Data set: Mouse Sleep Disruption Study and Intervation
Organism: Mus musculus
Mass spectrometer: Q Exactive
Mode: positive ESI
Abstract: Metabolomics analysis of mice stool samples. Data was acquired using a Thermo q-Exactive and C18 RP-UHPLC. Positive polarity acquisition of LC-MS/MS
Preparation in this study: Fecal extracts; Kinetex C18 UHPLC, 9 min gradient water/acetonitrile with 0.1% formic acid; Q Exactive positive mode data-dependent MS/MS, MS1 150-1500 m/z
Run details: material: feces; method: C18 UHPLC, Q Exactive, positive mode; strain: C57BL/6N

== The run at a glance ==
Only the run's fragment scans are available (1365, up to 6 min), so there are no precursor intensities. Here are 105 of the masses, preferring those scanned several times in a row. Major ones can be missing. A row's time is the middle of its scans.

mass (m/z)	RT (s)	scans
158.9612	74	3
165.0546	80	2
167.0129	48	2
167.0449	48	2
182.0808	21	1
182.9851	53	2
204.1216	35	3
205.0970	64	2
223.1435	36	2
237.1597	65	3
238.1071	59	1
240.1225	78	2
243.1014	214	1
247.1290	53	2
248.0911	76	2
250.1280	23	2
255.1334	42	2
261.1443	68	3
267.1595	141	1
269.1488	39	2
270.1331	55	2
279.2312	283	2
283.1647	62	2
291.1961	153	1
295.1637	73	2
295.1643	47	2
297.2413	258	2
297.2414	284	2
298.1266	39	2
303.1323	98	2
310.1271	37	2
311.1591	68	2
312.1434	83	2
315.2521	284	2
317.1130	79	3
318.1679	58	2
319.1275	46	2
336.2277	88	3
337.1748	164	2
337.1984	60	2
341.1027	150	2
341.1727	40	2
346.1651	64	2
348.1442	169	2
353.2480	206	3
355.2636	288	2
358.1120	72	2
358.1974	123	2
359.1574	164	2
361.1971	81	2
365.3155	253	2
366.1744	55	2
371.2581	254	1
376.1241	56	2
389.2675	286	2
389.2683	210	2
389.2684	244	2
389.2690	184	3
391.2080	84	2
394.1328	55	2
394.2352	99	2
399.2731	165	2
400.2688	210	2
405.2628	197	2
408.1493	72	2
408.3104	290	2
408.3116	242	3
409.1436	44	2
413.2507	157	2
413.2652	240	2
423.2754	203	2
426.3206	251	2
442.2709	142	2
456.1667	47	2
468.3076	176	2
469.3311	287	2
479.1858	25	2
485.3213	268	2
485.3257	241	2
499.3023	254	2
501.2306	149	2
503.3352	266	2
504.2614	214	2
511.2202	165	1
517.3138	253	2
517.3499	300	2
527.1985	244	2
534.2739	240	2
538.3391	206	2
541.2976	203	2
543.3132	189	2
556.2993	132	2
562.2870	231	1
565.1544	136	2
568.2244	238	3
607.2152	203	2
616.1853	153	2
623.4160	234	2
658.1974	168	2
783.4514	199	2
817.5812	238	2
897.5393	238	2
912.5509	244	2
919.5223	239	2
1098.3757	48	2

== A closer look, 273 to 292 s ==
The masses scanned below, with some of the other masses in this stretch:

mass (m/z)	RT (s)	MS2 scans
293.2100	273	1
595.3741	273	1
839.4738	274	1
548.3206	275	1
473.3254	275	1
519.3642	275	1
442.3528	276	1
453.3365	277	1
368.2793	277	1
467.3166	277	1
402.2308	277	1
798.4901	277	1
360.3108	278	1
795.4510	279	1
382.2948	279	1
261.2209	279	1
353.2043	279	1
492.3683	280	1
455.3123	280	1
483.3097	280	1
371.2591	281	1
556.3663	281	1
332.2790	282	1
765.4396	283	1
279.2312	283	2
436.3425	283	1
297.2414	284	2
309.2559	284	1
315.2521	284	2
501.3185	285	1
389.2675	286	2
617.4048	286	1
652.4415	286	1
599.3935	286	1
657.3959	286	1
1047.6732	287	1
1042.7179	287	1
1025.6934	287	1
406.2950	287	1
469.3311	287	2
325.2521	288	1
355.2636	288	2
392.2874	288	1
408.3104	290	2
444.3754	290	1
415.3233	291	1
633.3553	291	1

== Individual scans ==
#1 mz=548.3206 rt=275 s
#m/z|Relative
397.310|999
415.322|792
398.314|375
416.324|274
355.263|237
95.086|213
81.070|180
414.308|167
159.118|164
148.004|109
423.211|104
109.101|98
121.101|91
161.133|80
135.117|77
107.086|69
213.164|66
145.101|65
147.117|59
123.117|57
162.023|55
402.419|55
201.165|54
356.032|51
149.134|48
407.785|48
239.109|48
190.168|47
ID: Ion C27H50NO8S+, likely [M+NH4]+ of C27H46O8S; structure open.

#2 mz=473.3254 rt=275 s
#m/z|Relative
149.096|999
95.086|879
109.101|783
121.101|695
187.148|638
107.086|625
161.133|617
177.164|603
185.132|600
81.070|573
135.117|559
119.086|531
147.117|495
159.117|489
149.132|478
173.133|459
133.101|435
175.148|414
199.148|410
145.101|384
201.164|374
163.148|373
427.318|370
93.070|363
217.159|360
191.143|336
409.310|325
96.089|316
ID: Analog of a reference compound (C=C(C)C1CCC2(C(=O)O)CCC3(C)C(CCC4C5(C)CCC(=O)C(C)(C)C5C(O)CC43C)C12); mass difference +1.9793, +O -CH2. So [M+H]+ of C29H44O5. The scaffold is a hypothesis.
Peak formulas, by exact mass: 81.070 C6H9+; 93.070 C7H9+; 95.086 C7H11+; 107.086 C8H11+; 109.101 C8H13+; 119.086 C9H11+; 121.101 C9H13+; 133.101 C10H13+; 135.117 C10H15+; 145.101 C11H13+; 147.117 C11H15+; 149.096 C10H13O+; 149.132 C11H17+; 159.117 C12H15+; 161.133 C12H17+; 163.148 C12H19+; 173.133 C13H17+; 175.148 C13H19+; 177.164 C13H21+; 185.132 C14H17+; 187.148 C14H19+; 191.143 C13H19O+; 199.148 C15H19+; 201.164 C15H21+; 217.159 C15H21O+; 409.310 C28H41O2+ (loss of CH2O2 + H2O)

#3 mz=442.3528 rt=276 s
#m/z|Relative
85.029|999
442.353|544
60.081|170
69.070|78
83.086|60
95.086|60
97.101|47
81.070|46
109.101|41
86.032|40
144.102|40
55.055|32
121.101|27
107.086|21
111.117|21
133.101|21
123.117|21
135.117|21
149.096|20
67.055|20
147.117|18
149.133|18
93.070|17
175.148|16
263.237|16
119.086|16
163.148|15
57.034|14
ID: Level 3: CAR 18:1;O | C25H47NO5 | [M+H]+. The places of the oxygens and of any double bond are not determined.
Peak formulas, by exact mass: 60.081 C3H10N+; 69.070 C5H9+; 81.070 C6H9+; 83.086 C6H11+; 85.029 C4H5O2+; 95.086 C7H11+; 97.101 C7H13+; 109.101 C8H13+; 442.353 C25H48NO5+ (precursor)

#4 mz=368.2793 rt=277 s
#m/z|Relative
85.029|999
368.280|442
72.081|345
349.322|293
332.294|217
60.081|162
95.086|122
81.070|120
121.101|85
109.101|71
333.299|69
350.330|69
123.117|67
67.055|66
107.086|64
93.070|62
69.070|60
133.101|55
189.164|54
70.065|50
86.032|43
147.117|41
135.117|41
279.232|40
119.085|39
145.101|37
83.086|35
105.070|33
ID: The ion is C21H38NO4+. Likely class: Fatty Acyls.
Peak formulas, by exact mass: 60.081 C3H10N+; 67.055 C5H7+; 69.070 C5H9+; 70.065 C4H8N+; 72.081 C4H10N+; 81.070 C6H9+; 85.029 C4H5O2+; 93.070 C7H9+; 95.086 C7H11+; 107.086 C8H11+; 109.101 C8H13+; 121.101 C9H13+; 123.117 C9H15+; 133.101 C10H13+; 135.117 C10H15+; 147.117 C11H15+; 189.164 C14H21+; 368.280 C21H38NO4+ (precursor)

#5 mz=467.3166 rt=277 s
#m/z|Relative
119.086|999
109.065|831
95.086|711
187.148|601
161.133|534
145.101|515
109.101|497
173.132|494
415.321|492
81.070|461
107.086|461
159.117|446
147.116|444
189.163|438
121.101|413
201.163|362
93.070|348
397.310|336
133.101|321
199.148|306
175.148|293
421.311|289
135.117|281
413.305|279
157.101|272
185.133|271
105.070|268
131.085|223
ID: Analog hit: Asiatic Acid | CC1CCC2(C(=O)O)CCC3(C)C(=CCC4C5(C)CC(O)C(O)C(C)(CO)C5CCC43C)C2C1C | [M+H-H2O]+ | delta -4.0313 | -H4. That gives C30H43O4+. The link is tentative.
Peak formulas, by exact mass: 81.070 C6H9+; 93.070 C7H9+; 95.086 C7H11+; 105.070 C8H9+; 107.086 C8H11+; 109.101 C8H13+; 119.086 C9H11+; 121.101 C9H13+; 131.085 C10H11+; 133.101 C10H13+; 135.117 C10H15+; 145.101 C11H13+; 147.116 C11H15+; 157.101 C12H13+; 159.117 C12H15+; 161.133 C12H17+; 173.132 C13H17+; 175.148 C13H19+; 185.133 C14H17+; 187.148 C14H19+; 189.163 C14H21+; 199.148 C15H19+; 201.163 C15H21+; 421.311 C29H41O2+ (loss of CH2O2)

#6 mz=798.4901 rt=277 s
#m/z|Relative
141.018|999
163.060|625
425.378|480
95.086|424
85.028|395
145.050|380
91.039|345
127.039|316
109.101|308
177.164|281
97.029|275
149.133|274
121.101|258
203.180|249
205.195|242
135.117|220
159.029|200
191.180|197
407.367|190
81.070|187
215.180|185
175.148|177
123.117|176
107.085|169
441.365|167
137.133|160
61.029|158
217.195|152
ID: By mass alone: 149.133 C11H17+, 137.133 C10H17+, 135.117 C10H15+, 123.117 C9H15+, 121.101 C9H13+, 109.101 C8H13+, 107.085 C8H11+, 97.029 C5H5O2+, 95.086 C7H11+, 91.039 C3H7O3+, 85.028 C4H5O2+, 81.070 C6H9+, 61.029 C2H5O2+. No confident formula. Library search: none.

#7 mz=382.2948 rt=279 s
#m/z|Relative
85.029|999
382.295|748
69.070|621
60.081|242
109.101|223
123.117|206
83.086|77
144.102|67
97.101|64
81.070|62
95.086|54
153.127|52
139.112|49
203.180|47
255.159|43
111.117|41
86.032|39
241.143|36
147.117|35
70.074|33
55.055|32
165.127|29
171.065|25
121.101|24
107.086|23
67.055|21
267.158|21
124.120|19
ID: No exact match. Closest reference: CAR 18:2 ([M+H]+ 424.3421), shifted by -42.0470 (-C3H6). Likely C22H39NO4, observed as [M+H]+. Probably C3H6 fewer (shorter chain); the site is not known. The formula is firmer than the structure.
Peak formulas, by exact mass: 55.055 C4H7+; 60.081 C3H10N+; 67.055 C5H7+; 69.070 C5H9+; 81.070 C6H9+; 83.086 C6H11+; 85.029 C4H5O2+; 95.086 C7H11+; 97.101 C7H13+; 109.101 C8H13+; 111.117 C8H15+; 121.101 C9H13+; 123.117 C9H15+; 144.102 C7H14NO2+; 147.117 C11H15+; 203.180 C15H23+; 382.295 C22H40NO4+ (precursor)

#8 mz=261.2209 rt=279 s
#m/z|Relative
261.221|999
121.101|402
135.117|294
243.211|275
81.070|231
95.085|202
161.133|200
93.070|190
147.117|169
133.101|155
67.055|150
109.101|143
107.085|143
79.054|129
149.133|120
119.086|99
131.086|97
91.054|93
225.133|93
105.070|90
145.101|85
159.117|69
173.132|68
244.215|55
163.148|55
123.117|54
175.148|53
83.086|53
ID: The ion is C18H29O+.
Peak formulas, by exact mass: 67.055 C5H7+; 79.054 C6H7+; 81.070 C6H9+; 83.086 C6H11+; 91.054 C7H7+; 93.070 C7H9+; 95.085 C7H11+; 105.070 C8H9+; 107.085 C8H11+; 109.101 C8H13+; 119.086 C9H11+; 121.101 C9H13+; 123.117 C9H15+; 131.086 C10H11+; 133.101 C10H13+; 135.117 C10H15+; 145.101 C11H13+; 147.117 C11H15+; 149.133 C11H17+; 159.117 C12H15+; 161.133 C12H17+; 163.148 C12H19+ (loss of C6H10O); 173.132 C13H17+ (loss of C5H12O); 175.148 C13H19+ (loss of C5H10O); 243.211 C18H27+ (loss of H2O); 261.221 C18H29O+ (precursor)

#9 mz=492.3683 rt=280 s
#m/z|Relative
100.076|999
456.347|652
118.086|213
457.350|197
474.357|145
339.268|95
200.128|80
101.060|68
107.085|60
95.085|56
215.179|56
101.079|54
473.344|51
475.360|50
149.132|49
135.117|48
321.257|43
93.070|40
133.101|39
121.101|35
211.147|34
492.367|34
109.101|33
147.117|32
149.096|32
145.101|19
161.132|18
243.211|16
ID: [M+H]+ of C29H49NO5; probably Val-DCA, CC(C)C(NC(=O)CCC(C)C1CCC2C3CCC4CC(O)CCC4(C)C3CC(O)C12C)C(=O)O or a near isomer. Likely class: Steroids and steroid derivatives.
Peak formulas, by exact mass: 93.070 C7H9+; 95.085 C7H11+; 100.076 C5H10NO+; 101.060 C5H9O2+; 107.085 C8H11+; 118.086 C5H12NO2+; 135.117 C10H15+; 149.132 C11H17+; 200.128 C10H18NO3+; 215.179 C16H23+; 456.347 C29H46NO3+ (loss of 2 H2O); 474.357 C29H48NO4+ (loss of H2O); 492.367 C29H50NO5+ (precursor)

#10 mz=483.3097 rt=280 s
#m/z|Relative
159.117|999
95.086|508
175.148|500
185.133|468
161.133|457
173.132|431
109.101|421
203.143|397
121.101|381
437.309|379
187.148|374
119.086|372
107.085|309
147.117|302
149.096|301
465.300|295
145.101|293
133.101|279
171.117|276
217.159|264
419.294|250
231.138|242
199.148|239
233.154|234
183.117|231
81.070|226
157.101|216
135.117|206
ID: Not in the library, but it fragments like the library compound (C#CCOC(=O)C1(C)CCC2(C)CCC3(C)C(=C2C1)CC(=O)C1C2(C)CCC(OC(C)=O)C(C)(C)C2CCC13C) offset by -68.0626 = -C5H8. Ion C30H43O5+, neutral C30H42O5. Treat the relationship as a lead only.
Peak formulas, by exact mass: 81.070 C6H9+; 95.086 C7H11+; 107.085 C8H11+; 109.101 C8H13+; 119.086 C9H11+; 121.101 C9H13+; 133.101 C10H13+; 135.117 C10H15+; 145.101 C11H13+; 147.117 C11H15+; 149.096 C10H13O+; 157.101 C12H13+; 159.117 C12H15+; 161.133 C12H17+; 171.117 C13H15+; 173.132 C13H17+; 175.148 C13H19+; 185.133 C14H17+; 187.148 C14H19+; 199.148 C15H19+; 203.143 C14H19O+; 217.159 C15H21O+

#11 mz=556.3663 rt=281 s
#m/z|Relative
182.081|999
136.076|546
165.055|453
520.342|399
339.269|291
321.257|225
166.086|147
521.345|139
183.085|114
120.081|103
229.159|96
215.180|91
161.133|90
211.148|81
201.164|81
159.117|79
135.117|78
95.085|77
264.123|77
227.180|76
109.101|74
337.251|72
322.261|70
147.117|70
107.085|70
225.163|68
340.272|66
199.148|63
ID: C33H49NO6, seen as [M+H]+. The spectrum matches Tyr-DCA, CC(CCC(=O)NC(Cc1ccc(O)cc1)C(=O)O)C1CCC2C3CCC4CC(O)CCC4(C)C3CC(O)C12C (MSI level 2). The isomer Tyr-CDCA (CC(CCC(=O)NC(Cc1ccc(O)cc1)C(=O)O)C1CCC2C3C(O)CC4CC(O)CCC4(C)C3CCC12C) fits about as well.
Peak formulas, by exact mass: 95.085 C7H11+; 107.085 C8H11+; 109.101 C8H13+; 135.117 C10H15+; 136.076 C8H10NO+; 147.117 C11H15+; 159.117 C12H15+; 161.133 C12H17+; 165.055 C9H9O3+; 182.081 C9H12NO3+; 199.148 C15H19+; 201.164 C15H21+; 211.148 C16H19+; 215.180 C16H23+; 225.163 C17H21+; 227.180 C17H23+; 229.159 C16H21O+; 264.123 C14H18NO4+; 321.257 C24H33+; 339.269 C24H35O+; 520.342 C33H46NO4+ (loss of 2 H2O)

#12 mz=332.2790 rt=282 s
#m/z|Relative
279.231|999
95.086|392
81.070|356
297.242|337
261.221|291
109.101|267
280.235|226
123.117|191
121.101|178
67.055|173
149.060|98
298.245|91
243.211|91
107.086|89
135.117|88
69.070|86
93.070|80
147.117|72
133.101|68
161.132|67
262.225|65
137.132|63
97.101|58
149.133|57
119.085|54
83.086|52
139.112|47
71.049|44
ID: Ion C18H38NO4+, likely [M+NH4]+ of C18H34O4; structure open.
Peak formulas, by exact mass: 67.055 C5H7+; 69.070 C5H9+; 71.049 C4H7O+; 81.070 C6H9+; 83.086 C6H11+; 93.070 C7H9+; 95.086 C7H11+; 97.101 C7H13+; 107.086 C8H11+; 109.101 C8H13+; 119.085 C9H11+; 121.101 C9H13+; 123.117 C9H15+; 133.101 C10H13+; 135.117 C10H15+; 137.132 C10H17+; 139.112 C9H15O+; 147.117 C11H15+; 149.133 C11H17+; 161.132 C12H17+; 243.211 C18H27+; 261.221 C18H29O+; 279.231 C18H31O2+ (loss of 2 H2O + NH3); 297.242 C18H33O3+ (loss of H2O + NH3)

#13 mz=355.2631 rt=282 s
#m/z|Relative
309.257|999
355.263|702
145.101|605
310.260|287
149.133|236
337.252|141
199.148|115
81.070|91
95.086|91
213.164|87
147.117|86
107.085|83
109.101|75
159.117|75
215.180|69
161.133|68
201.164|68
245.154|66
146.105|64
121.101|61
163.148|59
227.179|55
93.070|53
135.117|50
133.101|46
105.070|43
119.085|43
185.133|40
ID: The ion is C24H35O2+. Likely class: Steroids and steroid derivatives.
Peak formulas, by exact mass: 81.070 C6H9+; 93.070 C7H9+; 95.086 C7H11+; 105.070 C8H9+; 107.085 C8H11+; 109.101 C8H13+; 119.085 C9H11+; 121.101 C9H13+; 133.101 C10H13+; 135.117 C10H15+; 145.101 C11H13+; 147.117 C11H15+; 149.133 C11H17+; 159.117 C12H15+; 161.133 C12H17+; 163.148 C12H19+; 199.148 C15H19+; 201.164 C15H21+; 213.164 C16H21+; 215.180 C16H23+; 227.179 C17H23+; 245.154 C16H21O2+; 309.257 C23H33+ (loss of CH2O2); 337.252 C24H33O+ (loss of H2O); 355.263 C24H35O2+ (precursor)

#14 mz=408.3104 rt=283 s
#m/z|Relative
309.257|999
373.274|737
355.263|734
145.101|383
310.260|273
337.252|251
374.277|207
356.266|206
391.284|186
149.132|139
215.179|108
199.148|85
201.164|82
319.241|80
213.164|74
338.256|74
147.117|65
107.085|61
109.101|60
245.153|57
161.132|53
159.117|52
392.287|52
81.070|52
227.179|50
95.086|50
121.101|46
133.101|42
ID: Tentative: 12-Ketolithocholic acid (C24H38O4, [M+NH4]+), CC(CCC(=O)O)C1CCC2C3CCC4CC(O)CCC4(C)C3CC(=O)C12C, or a close isomer. Compound class: Lipids and lipid-like molecules / Steroids and steroid derivatives.
Peak formulas, by exact mass: 81.070 C6H9+; 95.086 C7H11+; 107.085 C8H11+; 109.101 C8H13+; 121.101 C9H13+; 133.101 C10H13+; 145.101 C11H13+; 147.117 C11H15+; 149.132 C11H17+; 159.117 C12H15+; 161.132 C12H17+; 199.148 C15H19+; 201.164 C15H21+; 213.164 C16H21+; 215.179 C16H23+; 309.257 C23H33+; 337.252 C24H33O+; 355.263 C24H35O2+ (loss of 2 H2O + NH3); 373.274 C24H37O3+ (loss of H2O + NH3); 391.284 C24H39O4+ (loss of NH3)

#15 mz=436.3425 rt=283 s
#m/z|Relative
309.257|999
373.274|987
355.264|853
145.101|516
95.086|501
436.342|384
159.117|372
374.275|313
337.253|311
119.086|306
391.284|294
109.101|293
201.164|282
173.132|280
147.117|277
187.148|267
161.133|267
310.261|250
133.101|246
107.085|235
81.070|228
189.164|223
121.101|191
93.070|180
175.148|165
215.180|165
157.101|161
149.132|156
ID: The ion is C26H46NO4+. Likely class: Steroids and steroid derivatives.
Peak formulas, by exact mass: 81.070 C6H9+; 93.070 C7H9+; 95.086 C7H11+; 107.085 C8H11+; 109.101 C8H13+; 119.086 C9H11+; 121.101 C9H13+; 133.101 C10H13+; 145.101 C11H13+; 147.117 C11H15+; 149.132 C11H17+; 157.101 C12H13+; 159.117 C12H15+; 161.133 C12H17+; 173.132 C13H17+; 175.148 C13H19+; 187.148 C14H19+; 189.164 C14H21+; 201.164 C15H21+; 215.180 C16H23+; 309.257 C23H33+; 337.253 C24H33O+; 355.264 C24H35O2+; 373.274 C24H37O3+; 391.284 C24H39O4+ (loss of C2H7N); 436.342 C26H46NO4+ (precursor)

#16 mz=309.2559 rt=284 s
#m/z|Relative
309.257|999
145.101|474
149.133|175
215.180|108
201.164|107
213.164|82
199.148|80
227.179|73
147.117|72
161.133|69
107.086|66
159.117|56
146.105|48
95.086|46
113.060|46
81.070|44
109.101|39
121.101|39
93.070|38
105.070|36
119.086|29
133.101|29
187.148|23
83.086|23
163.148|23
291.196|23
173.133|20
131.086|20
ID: The ion is C23H33+. Possibly formed in the source.
Peak formulas, by exact mass: 81.070 C6H9+; 83.086 C6H11+; 93.070 C7H9+; 95.086 C7H11+; 105.070 C8H9+; 107.086 C8H11+; 109.101 C8H13+; 119.086 C9H11+; 121.101 C9H13+; 131.086 C10H11+; 133.101 C10H13+; 145.101 C11H13+; 147.117 C11H15+; 149.133 C11H17+; 159.117 C12H15+; 161.133 C12H17+; 163.148 C12H19+; 173.133 C13H17+; 187.148 C14H19+; 199.148 C15H19+; 201.164 C15H21+; 213.164 C16H21+ (loss of C7H12); 215.180 C16H23+ (loss of C7H10); 227.179 C17H23+ (loss of C6H10); 309.257 C23H33+ (precursor)

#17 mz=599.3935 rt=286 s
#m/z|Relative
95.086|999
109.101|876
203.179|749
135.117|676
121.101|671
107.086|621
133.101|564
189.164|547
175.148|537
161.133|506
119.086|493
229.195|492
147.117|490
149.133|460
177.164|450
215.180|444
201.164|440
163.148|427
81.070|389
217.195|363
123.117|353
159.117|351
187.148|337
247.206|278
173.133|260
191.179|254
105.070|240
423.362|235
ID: The ion is C36H55O7+.
Peak formulas, by exact mass: 81.070 C6H9+; 95.086 C7H11+; 105.070 C8H9+; 107.086 C8H11+; 109.101 C8H13+; 119.086 C9H11+; 121.101 C9H13+; 123.117 C9H15+; 133.101 C10H13+; 135.117 C10H15+; 147.117 C11H15+; 149.133 C11H17+; 159.117 C12H15+; 161.133 C12H17+; 163.148 C12H19+; 173.133 C13H17+; 175.148 C13H19+; 177.164 C13H21+; 187.148 C14H19+; 189.164 C14H21+; 191.179 C14H23+; 201.164 C15H21+; 203.179 C15H23+; 215.180 C16H23+; 217.195 C16H25+; 229.195 C17H25+; 247.206 C17H27O+; 423.362 C30H47O+

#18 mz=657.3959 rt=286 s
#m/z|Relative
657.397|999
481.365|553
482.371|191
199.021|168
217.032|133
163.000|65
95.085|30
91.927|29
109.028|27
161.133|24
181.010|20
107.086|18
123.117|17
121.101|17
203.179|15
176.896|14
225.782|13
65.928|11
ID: Ion C36H58NaO9+, likely [M+Na]+ of C36H58O9; structure open.
Peak formulas, by exact mass: 95.085 C7H11+; 109.028 C6H5O2+; 161.133 C12H17+; 163.000 C6H4NaO4+; 199.021 C6H8NaO6+; 217.032 C6H10NaO7+; 481.365 C30H50NaO3+; 657.397 C36H58NaO9+ (precursor)

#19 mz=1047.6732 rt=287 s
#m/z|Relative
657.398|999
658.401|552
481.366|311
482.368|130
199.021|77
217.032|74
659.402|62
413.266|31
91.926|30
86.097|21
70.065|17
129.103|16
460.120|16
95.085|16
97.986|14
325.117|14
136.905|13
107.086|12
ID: Best ion formula, uncertain: C58H99N2O10S2+. Another ion of the same compound would help confirm this.

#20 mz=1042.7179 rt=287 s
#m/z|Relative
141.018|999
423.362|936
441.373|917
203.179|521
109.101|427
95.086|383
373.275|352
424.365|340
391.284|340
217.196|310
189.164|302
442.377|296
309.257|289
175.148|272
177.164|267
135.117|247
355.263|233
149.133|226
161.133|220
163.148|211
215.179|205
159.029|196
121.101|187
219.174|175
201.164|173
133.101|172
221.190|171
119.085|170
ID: By mass alone: 163.148 C12H19+, 161.133 C12H17+, 149.133 C11H17+, 135.117 C10H15+, 133.101 C10H13+, 121.101 C9H13+, 119.085 C9H11+, 109.101 C8H13+, 95.086 C7H11+. No confident formula. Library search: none.

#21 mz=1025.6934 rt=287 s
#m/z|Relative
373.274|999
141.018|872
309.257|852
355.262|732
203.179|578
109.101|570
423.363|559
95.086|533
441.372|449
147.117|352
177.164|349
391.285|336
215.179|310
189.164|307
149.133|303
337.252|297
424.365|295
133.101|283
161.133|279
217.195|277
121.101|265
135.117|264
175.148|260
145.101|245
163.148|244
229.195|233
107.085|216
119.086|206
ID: By mass alone: 163.148 C12H19+, 161.133 C12H17+, 149.133 C11H17+, 147.117 C11H15+, 145.101 C11H13+, 135.117 C10H15+, 133.101 C10H13+, 121.101 C9H13+, 119.086 C9H11+, 109.101 C8H13+, 107.085 C8H11+, 95.086 C7H11+. No confident formula. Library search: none.

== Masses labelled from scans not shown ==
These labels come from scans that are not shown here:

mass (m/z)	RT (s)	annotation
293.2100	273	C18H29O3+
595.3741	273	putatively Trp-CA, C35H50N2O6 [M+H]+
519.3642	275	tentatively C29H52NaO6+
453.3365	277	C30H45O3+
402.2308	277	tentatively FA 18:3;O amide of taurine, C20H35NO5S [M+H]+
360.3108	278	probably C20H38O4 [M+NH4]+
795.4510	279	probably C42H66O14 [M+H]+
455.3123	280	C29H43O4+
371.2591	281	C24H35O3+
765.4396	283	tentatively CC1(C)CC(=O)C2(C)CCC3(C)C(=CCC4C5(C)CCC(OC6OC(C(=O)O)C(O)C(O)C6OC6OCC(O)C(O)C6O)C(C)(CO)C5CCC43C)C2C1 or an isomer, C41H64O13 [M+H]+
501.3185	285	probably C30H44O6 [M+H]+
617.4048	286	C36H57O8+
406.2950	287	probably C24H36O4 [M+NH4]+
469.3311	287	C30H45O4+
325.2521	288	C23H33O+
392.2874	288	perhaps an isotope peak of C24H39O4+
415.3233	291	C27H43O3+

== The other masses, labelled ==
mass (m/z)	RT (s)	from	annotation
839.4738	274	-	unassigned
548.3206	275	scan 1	probably C27H46O8S [M+NH4]+
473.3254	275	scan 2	probably C29H44O5 [M+H]+
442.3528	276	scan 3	CAR 18:1;O, C25H47NO5 [M+H]+
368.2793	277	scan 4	C21H38NO4+
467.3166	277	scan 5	C30H43O4+
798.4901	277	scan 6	unassigned
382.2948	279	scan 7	probably C22H39NO4 [M+H]+
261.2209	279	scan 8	C18H29O+
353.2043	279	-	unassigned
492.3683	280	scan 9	likely Val-DCA or an isomer, C29H49NO5 [M+H]+
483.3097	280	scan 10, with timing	probably [M+H-H2O]+ of the molecule that gives 501.3185 (C30H44O6)
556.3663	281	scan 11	putatively Tyr-DCA or an isomer, C33H49NO6 [M+H]+
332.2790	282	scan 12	probably C18H34O4 [M+NH4]+
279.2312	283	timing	probably [M+H-2H2O]+ of the molecule that gives 332.2790 (C18H34O4)
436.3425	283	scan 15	C26H46NO4+
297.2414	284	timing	probably [M+H-H2O]+ of the molecule that gives 332.2790 (C18H34O4)
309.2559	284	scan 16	probably C23H33+
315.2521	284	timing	probably [M+H]+ of the molecule that gives 332.2790 (C18H34O4)
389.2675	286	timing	probably [M+H]+ of the molecule that gives 406.2950 (C24H36O4)
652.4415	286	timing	probably [M+NH4]+ of the molecule that gives 657.3959 (C36H58O9)
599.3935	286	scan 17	C36H55O7+
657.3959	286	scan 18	probably C36H58O9 [M+Na]+
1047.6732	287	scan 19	tentatively C58H99N2O10S2+
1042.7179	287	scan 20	unassigned
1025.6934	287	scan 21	unassigned
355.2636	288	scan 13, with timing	probably [M+H-2H2O]+ of the molecule that gives 408.3104 (tentatively 12-Ketolithocholic acid or an isomer)
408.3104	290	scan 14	tentatively 12-Ketolithocholic acid or an isomer, C24H38O4 [M+NH4]+
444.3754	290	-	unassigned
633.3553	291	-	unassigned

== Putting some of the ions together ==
- At 282 s, 4 masses probably come from one molecule, C18H34O4: 332.2790 [M+NH4]+, 315.2521 [M+H]+, 297.2414 [M+H-H2O]+ and 279.2312 [M+H-2H2O]+.
- At 285 s, 2 masses probably come from one molecule, C30H44O6: 501.3185 [M+H]+ and 483.3097 [M+H-H2O]+.
- At 286 s, 2 masses probably come from one molecule, C36H58O9: 657.3959 [M+Na]+ and 652.4415 [M+NH4]+.
- At 287 s, 2 masses probably come from one molecule, C24H36O4: 406.2950 [M+NH4]+ and 389.2675 [M+H]+.
- At 290 s, 2 masses probably come from one molecule, tentatively 12-Ketolithocholic acid or an isomer (C24H38O4): 408.3104 [M+NH4]+ and 355.2636 [M+H-2H2O]+.